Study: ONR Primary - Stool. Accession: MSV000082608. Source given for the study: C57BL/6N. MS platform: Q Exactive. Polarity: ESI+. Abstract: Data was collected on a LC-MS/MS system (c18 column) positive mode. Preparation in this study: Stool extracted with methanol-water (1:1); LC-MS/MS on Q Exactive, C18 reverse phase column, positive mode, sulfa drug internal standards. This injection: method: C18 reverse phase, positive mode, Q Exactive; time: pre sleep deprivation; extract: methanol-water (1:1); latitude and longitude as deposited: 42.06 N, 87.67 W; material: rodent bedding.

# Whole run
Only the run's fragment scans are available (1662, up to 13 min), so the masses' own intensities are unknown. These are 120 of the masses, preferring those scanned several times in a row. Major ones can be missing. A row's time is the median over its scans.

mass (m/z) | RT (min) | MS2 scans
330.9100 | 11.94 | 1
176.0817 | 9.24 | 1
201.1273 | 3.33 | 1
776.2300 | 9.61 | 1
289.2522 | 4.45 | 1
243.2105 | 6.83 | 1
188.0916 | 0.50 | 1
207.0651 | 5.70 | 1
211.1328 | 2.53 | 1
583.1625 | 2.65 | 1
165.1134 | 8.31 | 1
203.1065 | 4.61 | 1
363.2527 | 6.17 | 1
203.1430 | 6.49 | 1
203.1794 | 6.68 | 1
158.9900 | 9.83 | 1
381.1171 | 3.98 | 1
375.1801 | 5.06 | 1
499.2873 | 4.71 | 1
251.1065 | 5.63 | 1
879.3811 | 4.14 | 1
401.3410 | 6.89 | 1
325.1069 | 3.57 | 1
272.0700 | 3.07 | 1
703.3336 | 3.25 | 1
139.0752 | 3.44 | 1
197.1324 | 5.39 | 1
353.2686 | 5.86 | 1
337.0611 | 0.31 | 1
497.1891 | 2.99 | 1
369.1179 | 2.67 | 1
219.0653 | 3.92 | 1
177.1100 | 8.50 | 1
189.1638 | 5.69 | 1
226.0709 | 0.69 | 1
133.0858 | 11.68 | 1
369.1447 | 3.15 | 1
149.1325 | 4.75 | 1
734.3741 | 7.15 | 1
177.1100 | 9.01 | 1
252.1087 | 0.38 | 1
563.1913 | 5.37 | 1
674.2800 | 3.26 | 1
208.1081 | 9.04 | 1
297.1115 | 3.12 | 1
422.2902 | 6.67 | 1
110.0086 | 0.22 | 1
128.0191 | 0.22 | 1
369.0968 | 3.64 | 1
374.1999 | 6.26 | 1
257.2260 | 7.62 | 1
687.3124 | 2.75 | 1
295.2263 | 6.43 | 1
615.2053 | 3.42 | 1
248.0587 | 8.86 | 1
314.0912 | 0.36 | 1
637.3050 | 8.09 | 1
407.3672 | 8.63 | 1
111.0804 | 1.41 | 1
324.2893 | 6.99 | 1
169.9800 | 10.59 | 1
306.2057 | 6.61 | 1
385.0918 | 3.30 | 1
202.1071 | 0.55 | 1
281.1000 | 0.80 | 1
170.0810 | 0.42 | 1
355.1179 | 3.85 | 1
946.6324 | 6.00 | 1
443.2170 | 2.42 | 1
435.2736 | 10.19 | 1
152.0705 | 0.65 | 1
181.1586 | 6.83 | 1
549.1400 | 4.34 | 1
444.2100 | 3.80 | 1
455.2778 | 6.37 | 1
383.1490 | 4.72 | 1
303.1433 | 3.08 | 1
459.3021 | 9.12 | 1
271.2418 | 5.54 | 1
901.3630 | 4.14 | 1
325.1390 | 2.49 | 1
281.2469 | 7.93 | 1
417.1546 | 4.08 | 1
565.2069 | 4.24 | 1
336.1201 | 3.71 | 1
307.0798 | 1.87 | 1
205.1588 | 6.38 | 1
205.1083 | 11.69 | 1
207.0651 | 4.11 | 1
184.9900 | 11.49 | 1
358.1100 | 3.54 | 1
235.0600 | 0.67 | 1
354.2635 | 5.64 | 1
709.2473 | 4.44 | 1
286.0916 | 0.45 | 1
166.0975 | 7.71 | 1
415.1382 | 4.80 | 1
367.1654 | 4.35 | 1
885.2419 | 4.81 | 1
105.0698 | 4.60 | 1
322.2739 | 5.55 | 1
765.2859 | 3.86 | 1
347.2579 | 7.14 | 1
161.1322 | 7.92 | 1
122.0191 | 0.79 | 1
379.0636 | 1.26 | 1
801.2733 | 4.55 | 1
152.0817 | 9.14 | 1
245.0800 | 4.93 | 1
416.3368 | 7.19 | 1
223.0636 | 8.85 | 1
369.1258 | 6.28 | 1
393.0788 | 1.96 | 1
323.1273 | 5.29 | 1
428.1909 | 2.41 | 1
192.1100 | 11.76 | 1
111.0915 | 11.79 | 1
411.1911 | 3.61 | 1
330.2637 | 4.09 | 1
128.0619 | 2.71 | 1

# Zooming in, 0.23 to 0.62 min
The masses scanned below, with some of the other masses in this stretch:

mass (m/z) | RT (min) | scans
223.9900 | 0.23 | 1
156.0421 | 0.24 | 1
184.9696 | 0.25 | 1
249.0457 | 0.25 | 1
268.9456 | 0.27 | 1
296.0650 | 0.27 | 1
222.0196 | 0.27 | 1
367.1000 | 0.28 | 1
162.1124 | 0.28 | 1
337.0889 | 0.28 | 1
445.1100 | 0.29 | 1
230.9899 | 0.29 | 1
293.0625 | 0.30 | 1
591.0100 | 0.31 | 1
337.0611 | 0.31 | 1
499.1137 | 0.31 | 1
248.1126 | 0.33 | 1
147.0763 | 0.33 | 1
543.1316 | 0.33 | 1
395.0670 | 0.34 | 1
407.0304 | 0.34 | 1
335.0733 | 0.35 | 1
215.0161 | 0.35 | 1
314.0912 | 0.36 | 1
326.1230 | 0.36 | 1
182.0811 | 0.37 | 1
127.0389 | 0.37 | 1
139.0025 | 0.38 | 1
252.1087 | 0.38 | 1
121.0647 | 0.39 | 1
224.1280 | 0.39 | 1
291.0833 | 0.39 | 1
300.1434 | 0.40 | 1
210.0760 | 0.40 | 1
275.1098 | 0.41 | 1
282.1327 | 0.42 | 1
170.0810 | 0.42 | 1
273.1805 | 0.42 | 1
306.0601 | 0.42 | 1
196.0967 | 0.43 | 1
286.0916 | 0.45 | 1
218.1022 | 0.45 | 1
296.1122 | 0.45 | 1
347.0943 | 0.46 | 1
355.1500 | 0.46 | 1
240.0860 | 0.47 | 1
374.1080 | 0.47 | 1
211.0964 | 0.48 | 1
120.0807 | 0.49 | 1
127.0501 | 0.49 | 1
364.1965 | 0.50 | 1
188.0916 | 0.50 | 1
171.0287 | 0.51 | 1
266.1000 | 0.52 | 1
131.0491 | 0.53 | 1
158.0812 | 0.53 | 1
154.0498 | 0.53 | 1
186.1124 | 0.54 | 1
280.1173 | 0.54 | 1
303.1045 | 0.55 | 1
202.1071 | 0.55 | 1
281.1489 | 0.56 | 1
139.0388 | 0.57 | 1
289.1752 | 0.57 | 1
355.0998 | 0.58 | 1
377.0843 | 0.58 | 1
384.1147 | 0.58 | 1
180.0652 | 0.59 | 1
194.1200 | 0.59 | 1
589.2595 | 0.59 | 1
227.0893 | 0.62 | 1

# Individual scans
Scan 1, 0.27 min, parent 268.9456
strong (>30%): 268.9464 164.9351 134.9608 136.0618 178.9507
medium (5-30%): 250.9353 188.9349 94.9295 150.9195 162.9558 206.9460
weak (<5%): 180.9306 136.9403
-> Likely inorganic or metal-containing ion.

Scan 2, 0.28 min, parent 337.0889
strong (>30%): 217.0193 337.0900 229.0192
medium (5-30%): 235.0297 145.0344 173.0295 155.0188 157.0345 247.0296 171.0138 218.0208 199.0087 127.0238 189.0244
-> Formula candidates: C9H22O11P+, score 0.25.

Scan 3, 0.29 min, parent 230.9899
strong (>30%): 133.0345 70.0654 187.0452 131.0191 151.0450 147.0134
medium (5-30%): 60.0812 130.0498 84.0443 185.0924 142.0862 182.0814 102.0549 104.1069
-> No confident match or formula.

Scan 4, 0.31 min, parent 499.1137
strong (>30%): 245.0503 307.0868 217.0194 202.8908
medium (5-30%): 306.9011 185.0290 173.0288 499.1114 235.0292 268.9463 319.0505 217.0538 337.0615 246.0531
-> Mass differences fit C6H10O5 to 337.0615, C6H12O6 to 319.0505.

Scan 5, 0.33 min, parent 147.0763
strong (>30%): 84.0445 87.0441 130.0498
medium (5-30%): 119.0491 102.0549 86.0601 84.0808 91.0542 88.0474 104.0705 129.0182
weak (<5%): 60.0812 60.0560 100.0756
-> Likely Glutamine, NC(=O)CCC(N)C(=O)O (C5H10N2O3, [M+H]+). Likely class: Carboxylic acids and derivatives.
Peak assignments: m/z 60.0812 C3H10N+ (loss of C2HNO3) | m/z 84.0445 C4H6NO+ (loss of CH5NO2) | m/z 86.0601 C4H8NO+ (loss of CH3NO2) | m/z 87.0441 C4H7O2+ (loss of CH4N2O) | m/z 102.0549 C4H8NO2+ (loss of CH3NO) | m/z 104.0705 C4H10NO2+ (loss of HNCO) | m/z 130.0498 C5H8NO3+ (loss of NH3)
Possible structures for C5H10N2O3 [M+H]+ (probability): Glutamine, NC(=O)CCC(N)C(=O)O (0.82) | something else (0.18)

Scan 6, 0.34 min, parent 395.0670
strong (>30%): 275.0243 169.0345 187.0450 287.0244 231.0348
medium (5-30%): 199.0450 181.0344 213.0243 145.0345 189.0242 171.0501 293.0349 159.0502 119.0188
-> Formula candidates: C18H16N2NaO5S+, score 0.25.

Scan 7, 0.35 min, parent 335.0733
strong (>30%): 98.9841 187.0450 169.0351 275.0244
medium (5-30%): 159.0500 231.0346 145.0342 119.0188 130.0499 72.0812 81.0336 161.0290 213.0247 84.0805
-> Small ions: 130.0499 C5H8NO3+, 84.0805 C5H10N+, 81.0336 C5H5O+, 72.0812 C4H10N+.

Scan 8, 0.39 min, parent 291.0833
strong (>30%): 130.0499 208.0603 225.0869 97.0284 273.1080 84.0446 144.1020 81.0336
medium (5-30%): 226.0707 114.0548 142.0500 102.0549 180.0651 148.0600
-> Small ions: 142.0500 C6H8NO3+, 130.0499 C5H8NO3+, 114.0548 C5H8NO2+, 102.0549 C4H8NO2+, 97.0284 C5H5O2+, 84.0446 C4H6NO+, 81.0336 C5H5O+. Possible markers: 84.0446 (glutamate or glutamine fragment).

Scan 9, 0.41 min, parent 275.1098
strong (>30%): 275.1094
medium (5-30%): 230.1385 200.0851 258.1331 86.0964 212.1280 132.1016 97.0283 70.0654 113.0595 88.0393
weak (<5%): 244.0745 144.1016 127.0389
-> Small ions: 144.1016 C7H14NO2+, 132.1016 C6H14NO2+, 113.0595 C6H9O2+, 97.0283 C5H5O2+, 88.0393 C3H6NO2+, 86.0964 C5H12N+, 70.0654 C4H8N+. Possible markers: 86.0964 (leucine or isoleucine immonium), 70.0654 (proline immonium).

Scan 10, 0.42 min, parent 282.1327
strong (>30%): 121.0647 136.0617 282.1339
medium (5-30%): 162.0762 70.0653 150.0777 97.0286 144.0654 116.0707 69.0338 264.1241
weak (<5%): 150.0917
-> The ion is C14H20NO5+.
Peak assignments: m/z 69.0338 C4H5O+ | m/z 70.0653 C4H8N+ | m/z 97.0286 C5H5O2+ | m/z 116.0707 C5H10NO2+ | m/z 121.0647 C8H9O+ | m/z 144.0654 C6H10NO3+ | m/z 150.0917 C9H12NO+ | m/z 162.0762 C6H12NO4+ | m/z 282.1339 C14H20NO5+ (precursor)
Possible structures for C14H21NO6 [M+H-H2O]+ (probability): OCC1OC(O)(CNCCc2ccc(O)cc2)C(O)C1O (in silico) (0.05) | O=CC(NCCc1ccccc1O)C(O)C(O)C(O)CO (0.04) | O=C(CNCCc1ccc(O)cc1)C(O)C(O)C(O)CO (in silico) (0.03) | something else (0.88)

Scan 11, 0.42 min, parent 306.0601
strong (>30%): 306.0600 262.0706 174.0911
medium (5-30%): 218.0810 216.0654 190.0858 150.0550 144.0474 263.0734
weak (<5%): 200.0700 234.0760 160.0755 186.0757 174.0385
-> Formula only (level 4): C14H11NO7, [M+H]+.
Peak assignments: m/z 150.0550 C8H8NO2+ | m/z 160.0755 C10H10NO+ | m/z 174.0911 C11H12NO+ | m/z 190.0858 C11H12NO2+ | m/z 200.0700 C12H10NO2+ | m/z 216.0654 C12H10NO3+ (loss of C2H2O4) | m/z 218.0810 C12H12NO3+ (loss of C2O4) | m/z 234.0760 C12H12NO4+ (loss of C2O3) | m/z 262.0706 C13H12NO5+ (loss of CO2) | m/z 306.0600 C14H12NO7+ (precursor)

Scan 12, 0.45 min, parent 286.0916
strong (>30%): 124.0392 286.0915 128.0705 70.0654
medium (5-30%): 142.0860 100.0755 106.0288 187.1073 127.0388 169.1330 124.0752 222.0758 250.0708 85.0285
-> The ion is C12H16NO7+.
Peak assignments: m/z 70.0654 C4H8N+ | m/z 85.0285 C4H5O2+ | m/z 100.0755 C5H10NO+ | m/z 106.0288 C6H4NO+ | m/z 124.0392 C6H6NO2+ | m/z 124.0752 C7H10NO+ | m/z 127.0388 C6H7O3+ | m/z 128.0705 C6H10NO2+ | m/z 142.0860 C7H12NO2+ | m/z 222.0758 C11H12NO4+ (loss of CH2O2 + H2O) | m/z 250.0708 C12H12NO5+ (loss of 2 H2O) | m/z 286.0915 C12H16NO7+ (precursor)

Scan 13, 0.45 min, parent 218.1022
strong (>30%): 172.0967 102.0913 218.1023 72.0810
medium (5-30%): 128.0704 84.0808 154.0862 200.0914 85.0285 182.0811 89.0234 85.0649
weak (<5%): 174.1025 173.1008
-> Likely formula C9H15NO5 ([M+H]+, ion C9H16NO5+).
Peak assignments: m/z 72.0810 C4H10N+ | m/z 84.0808 C5H10N+ | m/z 85.0285 C4H5O2+ | m/z 85.0649 C5H9O+ | m/z 89.0234 C3H5O3+ | m/z 102.0913 C5H12NO+ | m/z 128.0704 C6H10NO2+ (loss of C3H6O3) | m/z 154.0862 C8H12NO2+ (loss of CH2O2 + H2O) | m/z 172.0967 C8H14NO3+ (loss of CH2O2) | m/z 182.0811 C9H12NO3+ (loss of 2 H2O) | m/z 200.0914 C9H14NO4+ (loss of H2O) | m/z 218.1023 C9H16NO5+ (precursor)

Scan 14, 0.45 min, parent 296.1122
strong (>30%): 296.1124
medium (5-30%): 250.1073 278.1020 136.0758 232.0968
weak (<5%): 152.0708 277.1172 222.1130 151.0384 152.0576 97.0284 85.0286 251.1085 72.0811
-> The ion is C14H18NO6+.
Peak assignments: m/z 72.0811 C4H10N+ | m/z 85.0286 C4H5O2+ | m/z 97.0284 C5H5O2+ | m/z 136.0758 C8H10NO+ | m/z 151.0384 C8H7O3+ | m/z 152.0708 C8H10NO2+ | m/z 222.1130 C12H16NO3+ (loss of C2H2O3) | m/z 232.0968 C13H14NO3+ (loss of CH2O2 + H2O) | m/z 250.1073 C13H16NO4+ (loss of CH2O2) | m/z 278.1020 C14H16NO5+ (loss of H2O) | m/z 296.1124 C14H18NO6+ (precursor)

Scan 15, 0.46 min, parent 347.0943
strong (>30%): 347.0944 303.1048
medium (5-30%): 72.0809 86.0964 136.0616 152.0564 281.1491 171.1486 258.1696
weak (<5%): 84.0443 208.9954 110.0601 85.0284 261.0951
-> Mass differences fit CO2 to 303.1048. Small ions: 136.0616 C5H6N5+, 110.0601 C6H8NO+, 86.0964 C5H12N+, 85.0284 C4H5O2+, 84.0443 C4H6NO+, 72.0809 C4H10N+. Possible markers: 136.0616 (protonated adenine), 86.0964 (leucine or isoleucine immonium). Formula candidates: C10H15N6O8+, score 0.09.

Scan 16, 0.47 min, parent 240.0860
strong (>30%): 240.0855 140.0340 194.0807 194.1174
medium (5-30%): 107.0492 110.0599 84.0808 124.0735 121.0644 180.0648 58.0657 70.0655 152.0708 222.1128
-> Likely formula C11H13NO5 ([M+H]+, ion C11H14NO5+).
Peak assignments: m/z 58.0657 C3H8N+ | m/z 70.0655 C4H8N+ | m/z 84.0808 C5H10N+ | m/z 107.0492 C7H7O+ | m/z 110.0599 C6H8NO+ | m/z 121.0644 C8H9O+ | m/z 140.0340 C6H6NO3+ | m/z 152.0708 C8H10NO2+ (loss of C3H4O3) | m/z 180.0648 C9H10NO3+ (loss of C2H4O2) | m/z 194.0807 C10H12NO3+ (loss of CH2O2) | m/z 240.0855 C11H14NO5+ (precursor)

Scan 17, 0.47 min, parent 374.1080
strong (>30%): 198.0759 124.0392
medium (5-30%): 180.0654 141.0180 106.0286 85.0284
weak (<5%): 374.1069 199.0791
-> The ion is C15H20NO10+. Likely class: Organooxygen compounds.
Peak assignments: m/z 85.0284 C4H5O2+ | m/z 106.0286 C6H4NO+ | m/z 124.0392 C6H6NO2+ | m/z 141.0180 C6H5O4+ | m/z 180.0654 C9H10NO3+ | m/z 198.0759 C9H12NO4+ | m/z 374.1069 C15H20NO10+ (precursor)

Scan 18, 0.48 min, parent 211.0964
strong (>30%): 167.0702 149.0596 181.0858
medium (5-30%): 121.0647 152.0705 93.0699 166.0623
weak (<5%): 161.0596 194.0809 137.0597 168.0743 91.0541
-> The ion is C11H15O4+.
Peak assignments: m/z 91.0541 C7H7+ | m/z 93.0699 C7H9+ | m/z 121.0647 C8H9O+ (loss of C3H6O3) | m/z 137.0597 C8H9O2+ (loss of C3H6O2) | m/z 149.0596 C9H9O2+ (loss of C2H6O2) | m/z 161.0596 C10H9O2+ | m/z 167.0702 C9H11O3+ (loss of C2H4O) | m/z 181.0858 C10H13O3+ (loss of CH2O)

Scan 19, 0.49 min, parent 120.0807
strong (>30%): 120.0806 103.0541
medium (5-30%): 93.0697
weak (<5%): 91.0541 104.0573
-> The ion is C8H10N+.
Peak assignments: m/z 91.0541 C7H7+ (loss of CH3N) | m/z 93.0697 C7H9+ (loss of HCN) | m/z 103.0541 C8H7+ (loss of NH3) | m/z 120.0806 C8H10N+ (precursor)

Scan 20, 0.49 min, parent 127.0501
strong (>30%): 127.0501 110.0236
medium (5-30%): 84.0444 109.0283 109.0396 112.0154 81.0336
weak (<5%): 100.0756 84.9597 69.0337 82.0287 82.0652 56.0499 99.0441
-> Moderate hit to Thymine, Cc1cnc(O)nc1O; C5H6N2O2 as [M+H]+. The formula is firmer than the structure. Compound class: Organoheterocyclic compounds > Diazines.
Peak assignments: m/z 56.0499 C3H6N+ (loss of C2HNO2) | m/z 82.0287 C4H4NO+ (loss of CH3NO) | m/z 84.0444 C4H6NO+ (loss of HNCO) | m/z 109.0396 C5H5N2O+ (loss of H2O) | m/z 110.0236 C5H4NO2+ (loss of NH3) | m/z 127.0501 C5H7N2O2+ (precursor)

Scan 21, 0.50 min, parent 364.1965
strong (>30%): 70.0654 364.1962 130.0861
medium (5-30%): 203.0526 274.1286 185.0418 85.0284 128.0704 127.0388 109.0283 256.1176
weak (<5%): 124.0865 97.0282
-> Small ions: 130.0861 C6H12NO2+, 128.0704 C6H10NO2+, 127.0388 C6H7O3+, 109.0283 C6H5O2+, 85.0284 C4H5O2+, 70.0654 C4H8N+. Possible markers: 70.0654 (proline immonium). Formula candidates: C16H30NO8+, score 0.48.

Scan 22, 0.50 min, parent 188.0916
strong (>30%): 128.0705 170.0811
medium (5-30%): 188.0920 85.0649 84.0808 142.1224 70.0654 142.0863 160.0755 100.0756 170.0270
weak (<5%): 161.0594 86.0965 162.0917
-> Likely formula C8H13NO4 ([M+H]+, ion C8H14NO4+).
Peak assignments: m/z 70.0654 C4H8N+ | m/z 84.0808 C5H10N+ | m/z 85.0649 C5H9O+ | m/z 86.0965 C5H12N+ | m/z 100.0756 C5H10NO+ (loss of C3H4O3) | m/z 128.0705 C6H10NO2+ (loss of C2H4O2) | m/z 142.0863 C7H12NO2+ (loss of CH2O2) | m/z 170.0811 C8H12NO3+ (loss of H2O) | m/z 188.0920 C8H14NO4+ (precursor)

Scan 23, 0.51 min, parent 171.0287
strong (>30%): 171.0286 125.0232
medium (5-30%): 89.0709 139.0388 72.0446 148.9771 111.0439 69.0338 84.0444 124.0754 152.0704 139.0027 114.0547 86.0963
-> Mass differences fit CH4O to 139.0027, CH2O2 to 125.0232. Small ions: 139.0388 C7H7O3+, 125.0232 C6H5O3+, 111.0439 C6H7O2+, 69.0338 C4H5O+.

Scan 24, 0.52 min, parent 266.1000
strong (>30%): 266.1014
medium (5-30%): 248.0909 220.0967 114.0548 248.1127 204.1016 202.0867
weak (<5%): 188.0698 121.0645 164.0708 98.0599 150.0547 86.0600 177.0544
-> Likely formula C13H15NO5 ([M+H]+, ion C13H16NO5+).
Peak assignments: m/z 86.0600 C4H8NO+ | m/z 98.0599 C5H8NO+ | m/z 114.0548 C5H8NO2+ | m/z 121.0645 C8H9O+ | m/z 150.0547 C8H8NO2+ | m/z 164.0708 C9H10NO2+ | m/z 177.0544 C10H9O3+ (loss of C3H7NO2) | m/z 188.0698 C11H10NO2+ (loss of C2H6O3) | m/z 202.0867 C12H12NO2+ (loss of CH2O2 + H2O) | m/z 204.1016 C12H14NO2+ (loss of CH2O3) | m/z 220.0967 C12H14NO3+ (loss of CH2O2) | m/z 248.0909 C13H14NO4+ (loss of H2O) | m/z 266.1014 C13H16NO5+ (precursor)

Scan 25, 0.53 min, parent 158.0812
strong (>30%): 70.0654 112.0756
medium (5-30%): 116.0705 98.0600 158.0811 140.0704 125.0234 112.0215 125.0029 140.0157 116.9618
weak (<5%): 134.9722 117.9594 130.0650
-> [M+H]+ of C7H11NO3; a weak lead is N-acetylproline, CC(=O)N1CCCC1C(=O)O or something close to it.
Peak assignments: m/z 70.0654 C4H8N+ (loss of C3H4O3) | m/z 98.0600 C5H8NO+ (loss of C2H4O2) | m/z 112.0756 C6H10NO+ (loss of CH2O2) | m/z 116.0705 C5H10NO2+ (loss of C2H2O) | m/z 140.0704 C7H10NO2+ (loss of H2O) | m/z 158.0811 C7H12NO3+ (precursor)
Possible structures for C7H11NO3 [M+H]+ (probability): N-acetylproline, CC(=O)N1CCCC1C(=O)O (0.46) | something else (0.54)

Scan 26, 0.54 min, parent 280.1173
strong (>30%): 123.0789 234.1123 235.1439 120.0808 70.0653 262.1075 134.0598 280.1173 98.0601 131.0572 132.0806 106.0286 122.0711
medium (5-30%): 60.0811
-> Best ion formula, uncertain: C14H18NO5+.
Peak assignments: m/z 60.0811 C3H10N+ | m/z 70.0653 C4H8N+ | m/z 98.0601 C5H8NO+ | m/z 106.0286 C6H4NO+ | m/z 120.0808 C8H10N+ | m/z 132.0806 C9H10N+ | m/z 134.0598 C8H8NO+ | m/z 234.1123 C13H16NO3+ (loss of CH2O2) | m/z 262.1075 C14H16NO4+ (loss of H2O) | m/z 280.1173 C14H18NO5+ (precursor)

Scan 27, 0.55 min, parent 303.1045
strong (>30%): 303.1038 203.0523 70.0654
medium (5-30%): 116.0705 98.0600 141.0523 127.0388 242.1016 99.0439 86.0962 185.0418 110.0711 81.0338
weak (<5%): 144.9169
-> Mass differences fit C6H10O5 to 141.0523. Small ions: 127.0388 C6H7O3+, 116.0705 C5H10NO2+, 110.0711 C5H8N3+, 99.0439 C5H7O2+, 98.0600 C5H8NO+, 86.0962 C5H12N+, 81.0338 C5H5O+, 70.0654 C4H8N+. Possible markers: 70.0654 (proline immonium). Formula candidates: C9H15N6O6+, score 0.25.

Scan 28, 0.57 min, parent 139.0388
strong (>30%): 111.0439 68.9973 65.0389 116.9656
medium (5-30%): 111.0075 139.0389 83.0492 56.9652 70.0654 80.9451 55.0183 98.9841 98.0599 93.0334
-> Formula only (level 4): ion C7H7O3+; adduct uncertain.
Peak assignments: m/z 55.0183 C3H3O+ (loss of C4H4O2) | m/z 65.0389 C5H5+ (loss of C2H2O3) | m/z 68.9973 C3HO2+ (loss of C4H6O) | m/z 83.0492 C5H7O+ (loss of C2O2) | m/z 93.0334 C6H5O+ (loss of CH2O2) | m/z 111.0075 C5H3O3+ (loss of C2H4) | m/z 111.0439 C6H7O2+ (loss of CO) | m/z 139.0389 C7H7O3+ (precursor)

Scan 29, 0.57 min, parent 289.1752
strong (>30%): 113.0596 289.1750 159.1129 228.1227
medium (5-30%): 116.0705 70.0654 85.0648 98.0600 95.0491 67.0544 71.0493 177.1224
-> The ion is C13H25N2O5+. Likely class: Carboxylic acids and derivatives.
Peak assignments: m/z 67.0544 C5H7+ | m/z 70.0654 C4H8N+ | m/z 71.0493 C4H7O+ | m/z 85.0648 C5H9O+ | m/z 95.0491 C6H7O+ | m/z 98.0600 C5H8NO+ | m/z 113.0596 C6H9O2+ | m/z 116.0705 C5H10NO2+ | m/z 159.1129 C7H15N2O2+ | m/z 177.1224 C7H17N2O3+ | m/z 228.1227 C11H18NO4+ (loss of C2H7NO) | m/z 289.1750 C13H25N2O5+ (precursor)
Possible structures for C13H24N2O5 [M+H]+ (probability): CC(=CC(=O)NCCCC(C(=O)O)[N+](C)(C)[O-])CCO (in silico) (0.11) | CC(=CC(=O)N(O)CCCC(C(=O)O)N(C)C)CCO (in silico) (0.04) | something else (0.85)

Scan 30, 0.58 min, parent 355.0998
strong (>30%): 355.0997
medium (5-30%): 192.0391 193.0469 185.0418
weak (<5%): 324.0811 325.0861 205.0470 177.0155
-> [M+Na]+ of C14H20O9; a weak lead is Leonuriside A, COc1cc(O)cc(OC)c1OC1OC(CO)C(O)C(O)C1O or something close to it. Likely class: Organooxygen compounds.
Peak assignments: m/z 177.0155 C7H6NaO4+ | m/z 185.0418 C6H10NaO5+ | m/z 192.0391 C8H9NaO4+• | m/z 193.0469 C8H10NaO4+ | m/z 205.0470 C9H10NaO4+ | m/z 324.0811 C13H17NaO8+• | m/z 355.0997 C14H20NaO9+ (precursor)
Possible structures for C14H20O9 [M+Na]+ (probability): Leonuriside A, COc1cc(O)cc(OC)c1OC1OC(CO)C(O)C(O)C1O (0.32) | Koaburaside, COc1cc(OC2OC(CO)C(O)C(O)C2O)cc(OC)c1O (0.16) | something else (0.52)

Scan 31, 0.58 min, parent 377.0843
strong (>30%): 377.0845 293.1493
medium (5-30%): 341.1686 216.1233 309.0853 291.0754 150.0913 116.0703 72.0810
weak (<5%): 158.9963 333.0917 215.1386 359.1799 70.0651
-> Small ions: 150.0913 C9H12NO+, 116.0703 C5H10NO2+, 72.0810 C4H10N+, 70.0651 C4H8N+.

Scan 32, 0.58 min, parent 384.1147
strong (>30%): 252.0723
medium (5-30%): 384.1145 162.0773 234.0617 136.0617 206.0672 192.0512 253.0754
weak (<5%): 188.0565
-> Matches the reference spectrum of S-N6-succinyladenosine. Formula C14H17N5O8, ion [M+H]+, structure C(CC(=O)O)(Nc1ncnc2c1ncn2C1OC(CO)C(O)C1O)C(=O)O. Class: Nucleosides, nucleotides, and analogues > Purine nucleosides.
Peak assignments: m/z 136.0617 C5H6N5+ protonated adenine | m/z 162.0773 C7H8N5+ | m/z 188.0565 C8H6N5O+ | m/z 206.0672 C8H8N5O2+ | m/z 252.0723 C9H10N5O4+ (*n1cnc2c(NC(CC(=O)O)C(=O)O)ncnc21) | m/z 384.1145 C14H18N5O8+ (precursor)

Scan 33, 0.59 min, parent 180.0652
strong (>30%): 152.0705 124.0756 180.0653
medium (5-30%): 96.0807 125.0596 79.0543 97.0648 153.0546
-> The ion is C9H10NO3+.
Peak assignments: m/z 79.0543 C6H7+ | m/z 96.0807 C6H10N+ (loss of C3O3) | m/z 97.0648 C6H9O+ (loss of C3HNO2) | m/z 124.0756 C7H10NO+ (loss of C2O2) | m/z 125.0596 C7H9O2+ (loss of C2HNO) | m/z 152.0705 C8H10NO2+ (loss of CO) | m/z 153.0546 C8H9O3+ (loss of HCN) | m/z 180.0653 C9H10NO3+ (precursor)

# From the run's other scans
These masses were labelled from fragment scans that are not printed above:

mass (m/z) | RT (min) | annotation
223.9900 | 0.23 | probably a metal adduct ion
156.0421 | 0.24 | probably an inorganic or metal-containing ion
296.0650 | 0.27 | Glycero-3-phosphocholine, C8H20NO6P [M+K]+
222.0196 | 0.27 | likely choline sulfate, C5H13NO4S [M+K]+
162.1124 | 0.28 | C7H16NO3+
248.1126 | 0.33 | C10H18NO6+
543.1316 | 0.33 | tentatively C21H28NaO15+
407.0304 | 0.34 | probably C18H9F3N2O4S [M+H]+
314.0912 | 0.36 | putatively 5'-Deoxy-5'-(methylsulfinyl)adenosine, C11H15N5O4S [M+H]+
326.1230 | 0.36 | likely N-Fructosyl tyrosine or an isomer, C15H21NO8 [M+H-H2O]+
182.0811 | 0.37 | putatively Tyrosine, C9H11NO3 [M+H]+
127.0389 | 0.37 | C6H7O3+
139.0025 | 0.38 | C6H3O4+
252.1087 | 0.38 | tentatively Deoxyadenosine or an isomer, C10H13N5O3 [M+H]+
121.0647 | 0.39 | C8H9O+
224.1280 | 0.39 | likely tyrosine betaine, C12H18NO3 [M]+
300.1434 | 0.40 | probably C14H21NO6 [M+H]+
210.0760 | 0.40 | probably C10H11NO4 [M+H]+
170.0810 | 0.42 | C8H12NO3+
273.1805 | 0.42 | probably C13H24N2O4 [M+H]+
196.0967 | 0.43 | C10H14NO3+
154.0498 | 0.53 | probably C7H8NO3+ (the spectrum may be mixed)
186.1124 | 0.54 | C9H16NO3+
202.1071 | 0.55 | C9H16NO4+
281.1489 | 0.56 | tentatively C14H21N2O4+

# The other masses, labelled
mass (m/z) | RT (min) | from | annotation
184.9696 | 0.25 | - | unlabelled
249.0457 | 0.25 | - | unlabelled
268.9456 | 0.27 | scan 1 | probably an inorganic or metal-containing ion
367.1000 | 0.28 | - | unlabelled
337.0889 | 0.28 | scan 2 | unlabelled
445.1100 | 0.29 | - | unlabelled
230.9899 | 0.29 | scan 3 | unlabelled
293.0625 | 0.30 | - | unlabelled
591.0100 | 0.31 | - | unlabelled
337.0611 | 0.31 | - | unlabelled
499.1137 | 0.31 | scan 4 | unlabelled
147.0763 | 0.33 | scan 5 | likely Glutamine, C5H10N2O3 [M+H]+
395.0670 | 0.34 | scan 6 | unlabelled
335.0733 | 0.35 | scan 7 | unlabelled
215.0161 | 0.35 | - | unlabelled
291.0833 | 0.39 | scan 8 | unlabelled
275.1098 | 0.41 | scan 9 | unlabelled
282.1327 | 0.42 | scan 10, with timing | probably [M+H-H2O]+ of the molecule that gives 300.1434 (C14H21NO6)
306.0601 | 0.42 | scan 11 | probably C14H11NO7 [M+H]+
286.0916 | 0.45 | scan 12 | C12H16NO7+
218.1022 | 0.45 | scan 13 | probably C9H15NO5 [M+H]+
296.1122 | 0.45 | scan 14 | C14H18NO6+
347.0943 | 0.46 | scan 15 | unlabelled
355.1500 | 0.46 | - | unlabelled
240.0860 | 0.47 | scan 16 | probably C11H13NO5 [M+H]+
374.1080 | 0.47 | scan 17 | C15H20NO10+
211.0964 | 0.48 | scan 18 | C11H15O4+
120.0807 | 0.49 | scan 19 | C8H10N+
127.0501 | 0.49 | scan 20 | tentatively Thymine or an isomer, C5H6N2O2 [M+H]+
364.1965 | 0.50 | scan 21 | unlabelled
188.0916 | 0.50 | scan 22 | probably C8H13NO4 [M+H]+
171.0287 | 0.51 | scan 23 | unlabelled
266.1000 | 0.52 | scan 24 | probably C13H15NO5 [M+H]+
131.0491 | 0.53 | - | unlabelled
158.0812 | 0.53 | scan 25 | tentatively N-acetylproline or an isomer, C7H11NO3 [M+H]+
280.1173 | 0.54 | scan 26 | tentatively C14H18NO5+
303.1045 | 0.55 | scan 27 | unlabelled
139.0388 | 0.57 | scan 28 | C7H7O3+
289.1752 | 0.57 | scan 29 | C13H25N2O5+
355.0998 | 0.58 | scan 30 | tentatively Leonuriside A or an isomer, C14H20O9 [M+Na]+
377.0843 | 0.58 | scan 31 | unlabelled
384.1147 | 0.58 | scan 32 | putatively S-N6-succinyladenosine, C14H17N5O8 [M+H]+
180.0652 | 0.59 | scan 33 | C9H10NO3+
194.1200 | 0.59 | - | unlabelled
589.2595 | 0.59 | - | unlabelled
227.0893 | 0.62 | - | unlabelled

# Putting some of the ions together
- At 0.40 min, 2 masses probably come from one molecule, C14H21NO6: 300.1434 [M+H]+ and 282.1327 [M+H-H2O]+.